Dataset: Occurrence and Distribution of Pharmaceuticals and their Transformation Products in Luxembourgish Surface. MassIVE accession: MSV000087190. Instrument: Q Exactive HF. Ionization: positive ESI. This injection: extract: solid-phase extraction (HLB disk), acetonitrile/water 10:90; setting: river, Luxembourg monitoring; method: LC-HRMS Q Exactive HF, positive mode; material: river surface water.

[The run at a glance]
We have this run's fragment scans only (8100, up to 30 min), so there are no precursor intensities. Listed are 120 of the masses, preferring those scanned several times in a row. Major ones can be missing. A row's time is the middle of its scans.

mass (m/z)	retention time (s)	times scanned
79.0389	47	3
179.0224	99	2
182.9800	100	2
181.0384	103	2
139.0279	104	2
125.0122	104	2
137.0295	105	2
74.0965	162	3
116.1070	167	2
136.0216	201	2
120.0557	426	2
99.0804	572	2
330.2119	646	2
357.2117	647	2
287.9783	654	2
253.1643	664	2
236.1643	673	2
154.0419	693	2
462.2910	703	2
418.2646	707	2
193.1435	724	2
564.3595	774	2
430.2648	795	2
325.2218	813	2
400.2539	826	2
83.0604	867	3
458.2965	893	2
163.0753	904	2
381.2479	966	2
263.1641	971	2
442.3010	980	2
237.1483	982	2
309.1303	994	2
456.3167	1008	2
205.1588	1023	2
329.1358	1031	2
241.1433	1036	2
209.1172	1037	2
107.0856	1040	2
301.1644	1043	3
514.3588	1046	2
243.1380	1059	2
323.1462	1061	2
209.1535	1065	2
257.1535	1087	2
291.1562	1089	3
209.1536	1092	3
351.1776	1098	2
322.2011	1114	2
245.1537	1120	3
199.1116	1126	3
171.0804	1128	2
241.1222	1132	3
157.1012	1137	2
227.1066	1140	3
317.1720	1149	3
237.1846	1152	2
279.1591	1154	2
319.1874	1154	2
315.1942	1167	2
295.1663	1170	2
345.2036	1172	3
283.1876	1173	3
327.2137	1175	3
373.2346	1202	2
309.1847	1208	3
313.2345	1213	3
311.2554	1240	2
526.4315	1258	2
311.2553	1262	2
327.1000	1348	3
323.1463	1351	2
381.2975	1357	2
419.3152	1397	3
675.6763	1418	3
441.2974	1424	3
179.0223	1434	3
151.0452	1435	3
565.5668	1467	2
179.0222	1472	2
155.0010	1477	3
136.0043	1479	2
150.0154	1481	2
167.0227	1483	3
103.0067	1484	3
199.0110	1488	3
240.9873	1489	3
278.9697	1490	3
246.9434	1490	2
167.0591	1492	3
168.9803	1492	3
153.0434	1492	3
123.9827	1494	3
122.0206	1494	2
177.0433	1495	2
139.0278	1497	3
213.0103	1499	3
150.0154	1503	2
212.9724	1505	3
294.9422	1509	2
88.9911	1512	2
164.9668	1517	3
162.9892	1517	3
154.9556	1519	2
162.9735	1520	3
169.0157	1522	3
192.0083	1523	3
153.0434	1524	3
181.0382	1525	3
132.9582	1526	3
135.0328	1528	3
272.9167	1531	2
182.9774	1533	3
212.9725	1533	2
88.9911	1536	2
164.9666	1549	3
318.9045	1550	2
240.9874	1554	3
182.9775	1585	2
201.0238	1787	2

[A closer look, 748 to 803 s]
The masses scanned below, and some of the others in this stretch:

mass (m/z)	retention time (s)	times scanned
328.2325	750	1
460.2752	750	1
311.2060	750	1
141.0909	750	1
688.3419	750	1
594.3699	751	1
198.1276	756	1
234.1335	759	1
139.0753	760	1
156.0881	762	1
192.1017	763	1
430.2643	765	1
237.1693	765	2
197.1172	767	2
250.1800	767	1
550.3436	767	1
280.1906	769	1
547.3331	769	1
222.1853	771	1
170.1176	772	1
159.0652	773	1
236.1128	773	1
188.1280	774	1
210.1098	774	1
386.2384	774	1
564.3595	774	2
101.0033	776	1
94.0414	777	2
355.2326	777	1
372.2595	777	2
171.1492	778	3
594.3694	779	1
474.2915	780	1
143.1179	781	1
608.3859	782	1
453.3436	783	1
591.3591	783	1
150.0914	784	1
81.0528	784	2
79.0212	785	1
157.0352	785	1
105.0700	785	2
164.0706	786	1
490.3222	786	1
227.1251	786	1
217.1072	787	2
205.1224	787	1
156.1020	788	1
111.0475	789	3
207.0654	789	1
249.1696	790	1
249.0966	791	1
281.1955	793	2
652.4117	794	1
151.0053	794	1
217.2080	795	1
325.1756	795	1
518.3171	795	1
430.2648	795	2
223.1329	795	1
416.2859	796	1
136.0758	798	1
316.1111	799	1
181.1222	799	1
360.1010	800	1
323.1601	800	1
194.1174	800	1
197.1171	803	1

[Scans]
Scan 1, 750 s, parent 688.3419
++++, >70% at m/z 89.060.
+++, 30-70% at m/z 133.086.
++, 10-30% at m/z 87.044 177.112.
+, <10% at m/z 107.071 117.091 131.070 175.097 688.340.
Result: Best ion formula, uncertain: C26H58NO17S+. Estimated probability 0.61.
Assigned peaks:
m/z 87.044 C4H7O2+
m/z 89.060 C4H9O2+
m/z 133.086 C6H13O3+
m/z 177.112 C8H17O4+
m/z 688.340 C26H58NO17S+ precursor
Ranked candidates for C26H54O17S [M+NH4]+:
O=S(=O)(O)OCCOCCOCCOCCOCCOCCOCCOCCOCCOCCOCCOCCOCCO 49%
something else 51%

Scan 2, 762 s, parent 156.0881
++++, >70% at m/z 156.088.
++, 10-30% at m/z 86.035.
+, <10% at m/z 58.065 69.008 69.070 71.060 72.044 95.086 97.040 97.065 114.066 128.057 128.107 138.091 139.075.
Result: Likely Atrazine-desisopropyl-2-hydroxy, CCNc1nc(N)nc(O)n1 (C5H9N5O, [M+H]+). Estimated probability 0.76. Class: Triazines.
Assigned peaks:
m/z 58.065 C3H8N+ (C2H2N4O lost)
m/z 69.008 C2HN2O+ (C3H9N3 lost)
m/z 71.060 C3H7N2+ (C2H3N3O lost)
m/z 72.044 C3H6NO+ (C2H4N4 lost)
m/z 97.040 C4H5N2O+ (CH5N3 lost)
m/z 114.066 C4H8N3O+ (CH2N2 lost)
m/z 156.088 C5H10N5O+ precursor
Ranked candidates for C5H9N5O [M+H]+:
Atrazine-desisopropyl-2-hydroxy, CCNc1nc(N)nc(O)n1 76%
1-(N'-ethylcarbamimidoyl)-3-(oxomethylidene)guanidine, CCN=C(N)NC(=N)N=C=O 3%
something else 21%

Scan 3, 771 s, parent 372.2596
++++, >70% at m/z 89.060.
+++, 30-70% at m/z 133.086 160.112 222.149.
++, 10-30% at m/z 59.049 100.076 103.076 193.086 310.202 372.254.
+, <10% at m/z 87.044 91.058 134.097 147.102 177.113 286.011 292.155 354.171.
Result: Best ion formula, uncertain: C16H38NO8+. A better scan would help confirm this. Estimated probability 0.86.
Assigned peaks:
m/z 59.049 C3H7O+
m/z 87.044 C4H7O2+
m/z 89.060 C4H9O2+
m/z 103.076 C5H11O2+
m/z 133.086 C6H13O3+
m/z 147.102 C7H15O3+
m/z 160.112 C11H14N+
m/z 177.113 C8H17O4+
m/z 193.086 C11H13O3+

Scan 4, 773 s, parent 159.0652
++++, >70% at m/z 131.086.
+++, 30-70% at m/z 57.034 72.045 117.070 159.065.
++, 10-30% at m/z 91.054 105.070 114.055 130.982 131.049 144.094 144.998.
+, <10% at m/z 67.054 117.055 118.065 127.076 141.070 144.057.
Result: Best ion formula, uncertain: C7H11O4+. The call may need more than this one scan.

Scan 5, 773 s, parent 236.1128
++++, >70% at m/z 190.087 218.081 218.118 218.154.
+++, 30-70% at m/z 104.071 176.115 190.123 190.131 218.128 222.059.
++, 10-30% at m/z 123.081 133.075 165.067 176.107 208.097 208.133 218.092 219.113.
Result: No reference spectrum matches. No confident formula. Neutral losses: C5H8O4 to 104.071. Low-mass fragments fit 104.071 C4H10NO2+.

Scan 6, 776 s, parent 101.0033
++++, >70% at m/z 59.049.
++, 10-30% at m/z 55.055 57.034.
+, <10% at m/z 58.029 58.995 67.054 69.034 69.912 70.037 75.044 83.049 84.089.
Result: Composition C2H6NaOS+; not identified further. Another ion of the same compound would help confirm this.

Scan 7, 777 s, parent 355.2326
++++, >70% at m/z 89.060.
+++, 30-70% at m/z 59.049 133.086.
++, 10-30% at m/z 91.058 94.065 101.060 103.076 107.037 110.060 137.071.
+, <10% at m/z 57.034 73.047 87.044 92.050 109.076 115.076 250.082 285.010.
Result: Ion C16H35O8+, likely [M+H]+ of C16H34O8; structure open. Estimated probability 0.91. Class: Organooxygen compounds. A better scan would help confirm this.
Assigned peaks:
m/z 57.034 C3H5O+
m/z 59.049 C3H7O+
m/z 87.044 C4H7O2+
m/z 89.060 C4H9O2+
m/z 101.060 C5H9O2+
m/z 103.076 C5H11O2+
m/z 115.076 C6H11O2+
m/z 133.086 C6H13O3+
Ranked candidates for C16H34O8 [M+H]+:
COCCOCCOCCOCCOCCOCCOCCOC 20%
COCCOCCOCCOCCOCCOCCOCCCO 4%
something else 76%

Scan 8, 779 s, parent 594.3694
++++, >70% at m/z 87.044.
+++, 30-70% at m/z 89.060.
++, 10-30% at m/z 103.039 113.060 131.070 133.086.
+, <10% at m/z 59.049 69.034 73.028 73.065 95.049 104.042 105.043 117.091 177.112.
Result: Ion C25H56NO14+, likely [M+NH4]+ of C25H52O14; structure open. Estimated probability 0.79.
Assigned peaks:
m/z 59.049 C3H7O+
m/z 73.028 C3H5O2+
m/z 87.044 C4H7O2+
m/z 89.060 C4H9O2+
m/z 103.039 C4H7O3+
m/z 113.060 C6H9O2+
m/z 131.070 C6H11O3+
m/z 133.086 C6H13O3+

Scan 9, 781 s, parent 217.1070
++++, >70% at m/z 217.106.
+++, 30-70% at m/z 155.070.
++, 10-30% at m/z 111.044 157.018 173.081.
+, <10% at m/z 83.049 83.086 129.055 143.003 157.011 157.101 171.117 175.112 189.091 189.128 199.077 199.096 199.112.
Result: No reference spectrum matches. No confident formula. Low-mass fragments fit 173.081 C8H13O4+, 155.070 C8H11O3+, 129.055 C6H9O3+, 111.044 C6H7O2+, 83.086 C6H11+, 83.049 C5H7O+.

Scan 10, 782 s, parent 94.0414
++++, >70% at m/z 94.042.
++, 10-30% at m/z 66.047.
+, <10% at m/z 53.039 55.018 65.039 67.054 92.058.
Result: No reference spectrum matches. No confident formula. Neutral losses: CO to 66.047. Low-mass fragments fit 65.039 C5H5+, 53.039 C4H5+.

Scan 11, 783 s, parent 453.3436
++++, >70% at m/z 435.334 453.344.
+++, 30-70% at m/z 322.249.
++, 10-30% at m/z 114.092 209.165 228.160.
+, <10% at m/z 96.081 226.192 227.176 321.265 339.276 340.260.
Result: Tentatively O=C1CCCCCNC(=O)CCCCCNC(=O)CCCCCNC(=O)CCCCCN1 (C24H44N4O4, [M+H]+). Estimated probability 0.64.
Assigned peaks:
m/z 96.081 C6H10N+
m/z 114.092 C6H12NO+
m/z 209.165 C12H21N2O+
m/z 226.192 C12H24N3O+
m/z 227.176 C12H23N2O2+
m/z 228.160 C12H22NO3+
m/z 322.249 C18H32N3O2+
m/z 339.276 C18H35N4O2+
m/z 340.260 C18H34N3O3+
m/z 435.334 C24H43N4O3+ (H2O lost)
m/z 453.344 C24H45N4O4+ precursor
Ranked candidates for C24H44N4O4 [M+H]+:
O=C1CCCCCNC(=O)CCCCCNC(=O)CCCCCNC(=O)CCCCCN1 64%
something else 36%

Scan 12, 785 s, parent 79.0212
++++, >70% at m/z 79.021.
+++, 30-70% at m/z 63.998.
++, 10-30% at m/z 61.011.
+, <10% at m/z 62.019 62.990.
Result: Dimethyl sulfoxide, C[S+](C)[O-]; C2H6OS, [M+H]+. No standard was run. Estimated probability 0.90.
Assigned peaks:
m/z 61.011 C2H5S+ (H2O lost)
m/z 79.021 C2H7OS+ precursor
Ranked candidates for C2H6OS [M+H]+:
Dimethyl sulfoxide, C[S+](C)[O-] 90%
something else 10%

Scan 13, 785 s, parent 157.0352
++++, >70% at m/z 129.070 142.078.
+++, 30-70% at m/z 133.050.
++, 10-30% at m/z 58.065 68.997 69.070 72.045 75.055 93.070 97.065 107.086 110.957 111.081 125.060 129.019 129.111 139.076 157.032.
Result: Best ion formula, uncertain: C4H13O2S2+. Another ion of the same compound would help confirm this.

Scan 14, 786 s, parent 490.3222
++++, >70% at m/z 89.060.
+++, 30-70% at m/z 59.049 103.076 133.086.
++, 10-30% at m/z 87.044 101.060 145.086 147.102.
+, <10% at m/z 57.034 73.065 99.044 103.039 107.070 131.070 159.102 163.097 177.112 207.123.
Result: Likely COCCOCCOCCOCCOCCOCCOCCOCCOCCOCCO (C21H44O11, [M+NH4]+). Estimated probability 0.71. Class: Organooxygen compounds.
Assigned peaks:
m/z 57.034 C3H5O+
m/z 59.049 C3H7O+
m/z 87.044 C4H7O2+
m/z 89.060 C4H9O2+
m/z 99.044 C5H7O2+
m/z 101.060 C5H9O2+
m/z 103.076 C5H11O2+
m/z 107.070 C4H11O3+
m/z 133.086 C6H13O3+
m/z 145.086 C7H13O3+
m/z 147.102 C7H15O3+
m/z 163.097 C7H15O4+
m/z 177.112 C8H17O4+
Ranked candidates for C21H44O11 [M+NH4]+:
COCCOCCOCCOCCOCCOCCOCCOCCOCCOCCO 71%
something else 29%

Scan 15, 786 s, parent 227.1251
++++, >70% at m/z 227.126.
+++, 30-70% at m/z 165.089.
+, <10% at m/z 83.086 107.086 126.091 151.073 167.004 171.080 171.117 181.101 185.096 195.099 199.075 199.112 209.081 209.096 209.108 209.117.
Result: Best ion formula, uncertain: C10H20NaO4+. Another ion of the same compound would help confirm this. Estimated probability 0.77.
Assigned peaks:
m/z 83.086 C6H11+
m/z 151.073 C7H12NaO2+ (C3H8O2 lost)
m/z 165.089 C8H14NaO2+ (C2H6O2 lost)
m/z 195.099 C9H16NaO3+ (CH4O lost)
m/z 227.126 C10H20NaO4+ precursor

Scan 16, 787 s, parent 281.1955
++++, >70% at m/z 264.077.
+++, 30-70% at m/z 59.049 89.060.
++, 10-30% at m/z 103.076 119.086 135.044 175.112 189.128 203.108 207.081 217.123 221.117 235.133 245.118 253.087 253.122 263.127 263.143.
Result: Composition C13H29O6+; not identified further. A better scan would help confirm this.

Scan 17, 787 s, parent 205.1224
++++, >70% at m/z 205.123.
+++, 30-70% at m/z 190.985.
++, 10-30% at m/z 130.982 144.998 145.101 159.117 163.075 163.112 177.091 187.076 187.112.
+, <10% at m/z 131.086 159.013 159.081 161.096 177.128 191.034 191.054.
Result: Composition C13H17O2+; not identified further. Estimated probability 1.00.
Assigned peaks:
m/z 131.086 C10H11+ (C3H6O2 lost)
m/z 145.101 C11H13+ (C2H4O2 lost)
m/z 159.081 C11H11O+ (C2H6O lost)
m/z 159.117 C12H15+ (CH2O2 lost)
m/z 161.096 C11H13O+ (C2H4O lost)
m/z 163.075 C10H11O2+ (C3H6 lost)
m/z 163.112 C11H15O+ (C2H2O lost)
m/z 177.091 C11H13O2+ (C2H4 lost)
m/z 177.128 C12H17O+ (CO lost)
m/z 187.112 C13H15O+ (H2O lost)
m/z 205.123 C13H17O2+ precursor

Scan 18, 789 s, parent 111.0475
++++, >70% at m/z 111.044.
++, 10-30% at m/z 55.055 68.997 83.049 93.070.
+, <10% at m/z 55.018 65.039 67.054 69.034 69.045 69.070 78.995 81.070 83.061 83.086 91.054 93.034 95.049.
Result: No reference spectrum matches. No confident formula.

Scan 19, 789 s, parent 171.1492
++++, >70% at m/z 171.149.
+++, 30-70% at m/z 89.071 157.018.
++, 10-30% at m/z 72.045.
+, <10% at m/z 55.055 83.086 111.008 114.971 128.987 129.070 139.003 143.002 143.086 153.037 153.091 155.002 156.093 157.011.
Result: Tentatively 3-Cyclohexyl-1,1-dimethylurea, CN(C)C(=O)NC1CCCCC1 (C9H18N2O, [M+H]+). Estimated probability 0.51.
Assigned peaks:
m/z 72.045 C3H6NO+ (C6H13N lost)
m/z 83.086 C6H11+ (C3H8N2O lost)
m/z 89.071 C3H9N2O+ (C6H10 lost)
m/z 171.149 C9H19N2O+ precursor
Ranked candidates for C9H18N2O [M+H]+:
3-Cyclohexyl-1,1-dimethylurea, CN(C)C(=O)NC1CCCCC1 51%
something else 49%

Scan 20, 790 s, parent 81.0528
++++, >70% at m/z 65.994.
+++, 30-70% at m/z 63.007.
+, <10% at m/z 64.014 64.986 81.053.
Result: Best ion formula, uncertain: C5H6N+. The selected precursor is its M+1 isotope peak.

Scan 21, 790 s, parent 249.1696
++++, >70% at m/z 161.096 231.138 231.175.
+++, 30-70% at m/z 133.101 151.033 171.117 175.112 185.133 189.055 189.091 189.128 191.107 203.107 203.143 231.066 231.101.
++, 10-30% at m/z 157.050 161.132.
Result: Best ion formula, uncertain: C12H25O5+. The call may need more than this one scan.

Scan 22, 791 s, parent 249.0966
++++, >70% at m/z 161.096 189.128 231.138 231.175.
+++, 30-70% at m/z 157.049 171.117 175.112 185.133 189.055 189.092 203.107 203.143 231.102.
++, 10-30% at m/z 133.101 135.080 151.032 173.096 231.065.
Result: Best ion formula, uncertain: C10H17O7+. Another ion of the same compound would help confirm this. Some main peaks are unassigned, so the spectrum may be mixed.

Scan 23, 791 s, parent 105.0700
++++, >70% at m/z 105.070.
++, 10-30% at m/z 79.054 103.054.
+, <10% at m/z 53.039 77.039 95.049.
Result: Composition C8H9+; not identified further.

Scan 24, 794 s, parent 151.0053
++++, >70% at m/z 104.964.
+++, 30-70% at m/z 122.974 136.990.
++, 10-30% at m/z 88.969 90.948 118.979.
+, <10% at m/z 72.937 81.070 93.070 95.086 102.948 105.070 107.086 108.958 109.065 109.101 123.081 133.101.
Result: Reads as inorganic or metal-containing ion. Estimated probability 0.80.

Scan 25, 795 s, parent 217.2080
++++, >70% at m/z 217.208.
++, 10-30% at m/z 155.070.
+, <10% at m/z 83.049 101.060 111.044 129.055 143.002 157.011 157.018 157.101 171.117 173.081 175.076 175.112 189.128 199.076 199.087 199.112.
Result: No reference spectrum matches. No confident formula.

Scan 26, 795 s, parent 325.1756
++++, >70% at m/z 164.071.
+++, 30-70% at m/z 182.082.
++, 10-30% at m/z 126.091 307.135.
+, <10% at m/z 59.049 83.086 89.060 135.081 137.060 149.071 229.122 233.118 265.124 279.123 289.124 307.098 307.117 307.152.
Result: Best ion formula, uncertain: C16H25N2O5+. Estimated probability 0.57.
Assigned peaks:
m/z 59.049 C3H7O+
m/z 83.086 C6H11+
m/z 89.060 C4H9O2+
m/z 126.091 C7H12NO+
m/z 135.081 C9H11O+
m/z 137.060 C8H9O2+
m/z 149.071 C8H9N2O+
m/z 164.071 C9H10NO2+
m/z 182.082 C9H12NO3+
m/z 229.122 C15H17O2+
m/z 233.118 C14H17O3+ (C2H8N2O2 lost)
m/z 279.123 C15H19O5+ (CH6N2 lost)

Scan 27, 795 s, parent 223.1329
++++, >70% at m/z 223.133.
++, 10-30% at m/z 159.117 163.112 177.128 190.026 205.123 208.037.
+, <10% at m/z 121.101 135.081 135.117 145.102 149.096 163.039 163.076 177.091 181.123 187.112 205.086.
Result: Ion C13H19O3+, likely [M+H]+ of C13H18O3; structure open. Estimated probability 0.76.
Assigned peaks:
m/z 121.101 C9H13+
m/z 135.081 C9H11O+ (C4H8O2 lost)
m/z 135.117 C10H15+ (C3H4O3 lost)
m/z 145.102 C11H13+ (C2H6O3 lost)
m/z 149.096 C10H13O+ (C3H6O2 lost)
m/z 159.117 C12H15+ (CH2O2 + H2O lost)
m/z 163.076 C10H11O2+ (C3H8O lost)
m/z 163.112 C11H15O+ (C2H4O2 lost)
m/z 177.091 C11H13O2+ (C2H6O lost)
m/z 177.128 C12H17O+ (CH2O2 lost)
m/z 181.123 C11H17O2+ (C2H2O lost)
m/z 187.112 C13H15O+ (2 H2O lost)
m/z 205.123 C13H17O2+ (H2O lost)
m/z 223.133 C13H19O3+ precursor

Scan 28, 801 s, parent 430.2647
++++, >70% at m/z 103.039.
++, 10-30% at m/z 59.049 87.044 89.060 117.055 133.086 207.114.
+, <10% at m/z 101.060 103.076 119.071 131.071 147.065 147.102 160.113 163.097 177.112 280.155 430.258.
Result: Tentatively CCOC(=O)COCCOCCOCCOCCOCCOCCOCCO (C18H36O10, [M+NH4]+). Estimated probability 0.66. Class: Carboxylic acids and derivatives.
Assigned peaks:
m/z 59.049 C3H7O+
m/z 87.044 C4H7O2+
m/z 89.060 C4H9O2+
m/z 101.060 C5H9O2+
m/z 103.039 C4H7O3+
m/z 103.076 C5H11O2+
m/z 117.055 C5H9O3+
m/z 131.071 C6H11O3+
m/z 133.086 C6H13O3+
m/z 147.065 C6H11O4+
m/z 147.102 C7H15O3+
m/z 163.097 C7H15O4+
Ranked candidates for C18H36O10 [M+NH4]+:
CCOC(=O)COCCOCCOCCOCCOCCOCCOCCO 66%
COC(=O)CCOCCOCCOCCOCCOCCOCCOCCO 5%
something else 29%

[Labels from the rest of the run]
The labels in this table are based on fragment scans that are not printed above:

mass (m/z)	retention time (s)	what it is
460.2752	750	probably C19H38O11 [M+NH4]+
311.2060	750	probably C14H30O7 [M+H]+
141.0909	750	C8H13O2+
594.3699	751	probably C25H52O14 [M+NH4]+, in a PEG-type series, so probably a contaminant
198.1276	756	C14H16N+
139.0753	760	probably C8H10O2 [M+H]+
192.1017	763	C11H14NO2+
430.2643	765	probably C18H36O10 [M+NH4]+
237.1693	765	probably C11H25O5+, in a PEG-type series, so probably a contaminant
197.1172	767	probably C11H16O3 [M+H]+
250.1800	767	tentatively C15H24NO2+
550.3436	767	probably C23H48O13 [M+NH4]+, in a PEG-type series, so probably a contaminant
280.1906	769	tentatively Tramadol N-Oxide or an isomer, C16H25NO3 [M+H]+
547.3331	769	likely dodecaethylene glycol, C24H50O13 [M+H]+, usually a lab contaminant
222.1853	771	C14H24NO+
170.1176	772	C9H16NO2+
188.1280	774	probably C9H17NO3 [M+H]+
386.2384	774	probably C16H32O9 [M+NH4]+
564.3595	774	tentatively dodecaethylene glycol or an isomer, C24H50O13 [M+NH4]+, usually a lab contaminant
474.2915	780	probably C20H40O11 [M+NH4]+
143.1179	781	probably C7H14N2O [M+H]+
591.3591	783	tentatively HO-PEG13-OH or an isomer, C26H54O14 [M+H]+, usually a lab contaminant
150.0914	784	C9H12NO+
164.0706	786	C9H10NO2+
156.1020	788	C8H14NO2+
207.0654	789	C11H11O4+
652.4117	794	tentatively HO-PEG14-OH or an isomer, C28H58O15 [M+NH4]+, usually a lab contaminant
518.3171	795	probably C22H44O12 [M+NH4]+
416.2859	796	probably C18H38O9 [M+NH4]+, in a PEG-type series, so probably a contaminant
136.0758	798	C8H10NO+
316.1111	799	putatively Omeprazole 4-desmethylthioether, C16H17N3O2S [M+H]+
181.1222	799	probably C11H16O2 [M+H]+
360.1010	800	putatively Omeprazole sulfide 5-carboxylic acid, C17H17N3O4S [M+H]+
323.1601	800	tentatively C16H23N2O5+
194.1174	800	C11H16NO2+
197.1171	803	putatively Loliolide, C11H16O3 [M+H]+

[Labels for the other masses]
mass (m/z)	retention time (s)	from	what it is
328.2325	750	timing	probably [M+NH4]+ of the molecule that gives 311.2060 (C14H30O7)
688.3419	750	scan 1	tentatively C26H58NO17S+
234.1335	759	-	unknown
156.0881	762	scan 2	likely Atrazine-desisopropyl-2-hydroxy, C5H9N5O [M+H]+
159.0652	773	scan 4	tentatively C7H11O4+
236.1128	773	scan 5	unknown
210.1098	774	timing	probably [M+Na]+ of the molecule that gives 188.1280 (C9H17NO3)
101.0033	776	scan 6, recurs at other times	probably C2H6NaOS+ (perhaps background, or a peak's tail)
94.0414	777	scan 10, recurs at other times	unknown (perhaps background, or a peak's tail)
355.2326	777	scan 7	probably C16H34O8 [M+H]+
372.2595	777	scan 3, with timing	probably [M+NH4]+ of the molecule that gives 355.2326 (C16H34O8)
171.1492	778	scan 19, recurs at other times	tentatively 3-Cyclohexyl-1,1-dimethylurea, C9H18N2O [M+H]+ (perhaps background, or a peak's tail)
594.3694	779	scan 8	probably C25H52O14 [M+NH4]+, in a PEG-type series, so probably a contaminant
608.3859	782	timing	probably [M+NH4]+ of the molecule that gives 591.3591 (tentatively HO-PEG13-OH or an isomer), usually a lab contaminant
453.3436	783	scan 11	tentatively O=C1CCCCCNC(=O)CCCCCNC(=O)CCCCCNC(=O)CCCCCN1, C24H44N4O4 [M+H]+, usually a lab contaminant
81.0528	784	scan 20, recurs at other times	perhaps an isotope peak of C5H6N+ (perhaps background, or a peak's tail)
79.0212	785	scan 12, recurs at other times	Dimethyl sulfoxide, C2H6OS [M+H]+, usually a lab contaminant (perhaps background, or a peak's tail)
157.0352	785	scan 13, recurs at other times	tentatively C4H13O2S2+ (perhaps background, or a peak's tail)
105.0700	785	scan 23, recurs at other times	probably C8H9+ (perhaps background, or a peak's tail)
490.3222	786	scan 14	likely COCCOCCOCCOCCOCCOCCOCCOCCOCCOCCO, C21H44O11 [M+NH4]+, usually a lab contaminant
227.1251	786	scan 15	tentatively C10H20NaO4+
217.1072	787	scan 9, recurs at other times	unknown (perhaps background, or a peak's tail)
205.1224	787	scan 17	C13H17O2+
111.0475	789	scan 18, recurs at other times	unknown (perhaps background, or a peak's tail)
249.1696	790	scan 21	tentatively C12H25O5+
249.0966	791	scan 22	tentatively C10H17O7+ (the spectrum may be mixed)
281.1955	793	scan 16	probably C13H29O6+, in a PEG-type series, so probably a contaminant
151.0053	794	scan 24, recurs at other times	probably an inorganic or metal-containing ion (perhaps background, or a peak's tail)
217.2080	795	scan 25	unknown
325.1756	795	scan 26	tentatively C16H25N2O5+
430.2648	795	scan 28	tentatively CCOC(=O)COCCOCCOCCOCCOCCOCCOCCO, C18H36O10 [M+NH4]+, usually a lab contaminant
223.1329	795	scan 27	probably C13H18O3 [M+H]+

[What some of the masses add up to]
- At 750 s, 2 masses probably come from one molecule, C14H30O7: 311.2060 [M+H]+ and 328.2325 [M+NH4]+.
- At 774 s, 2 masses probably come from one molecule, C9H17NO3: 188.1280 [M+H]+ and 210.1098 [M+Na]+.
- At 777 s, 2 masses probably come from one molecule, C16H34O8: 355.2326 [M+H]+ and 372.2595 [M+NH4]+.
- At 783 s, 2 masses probably come from one molecule, tentatively HO-PEG13-OH or an isomer (C26H54O14), usually a lab contaminant: 591.3591 [M+H]+ and 608.3859 [M+NH4]+.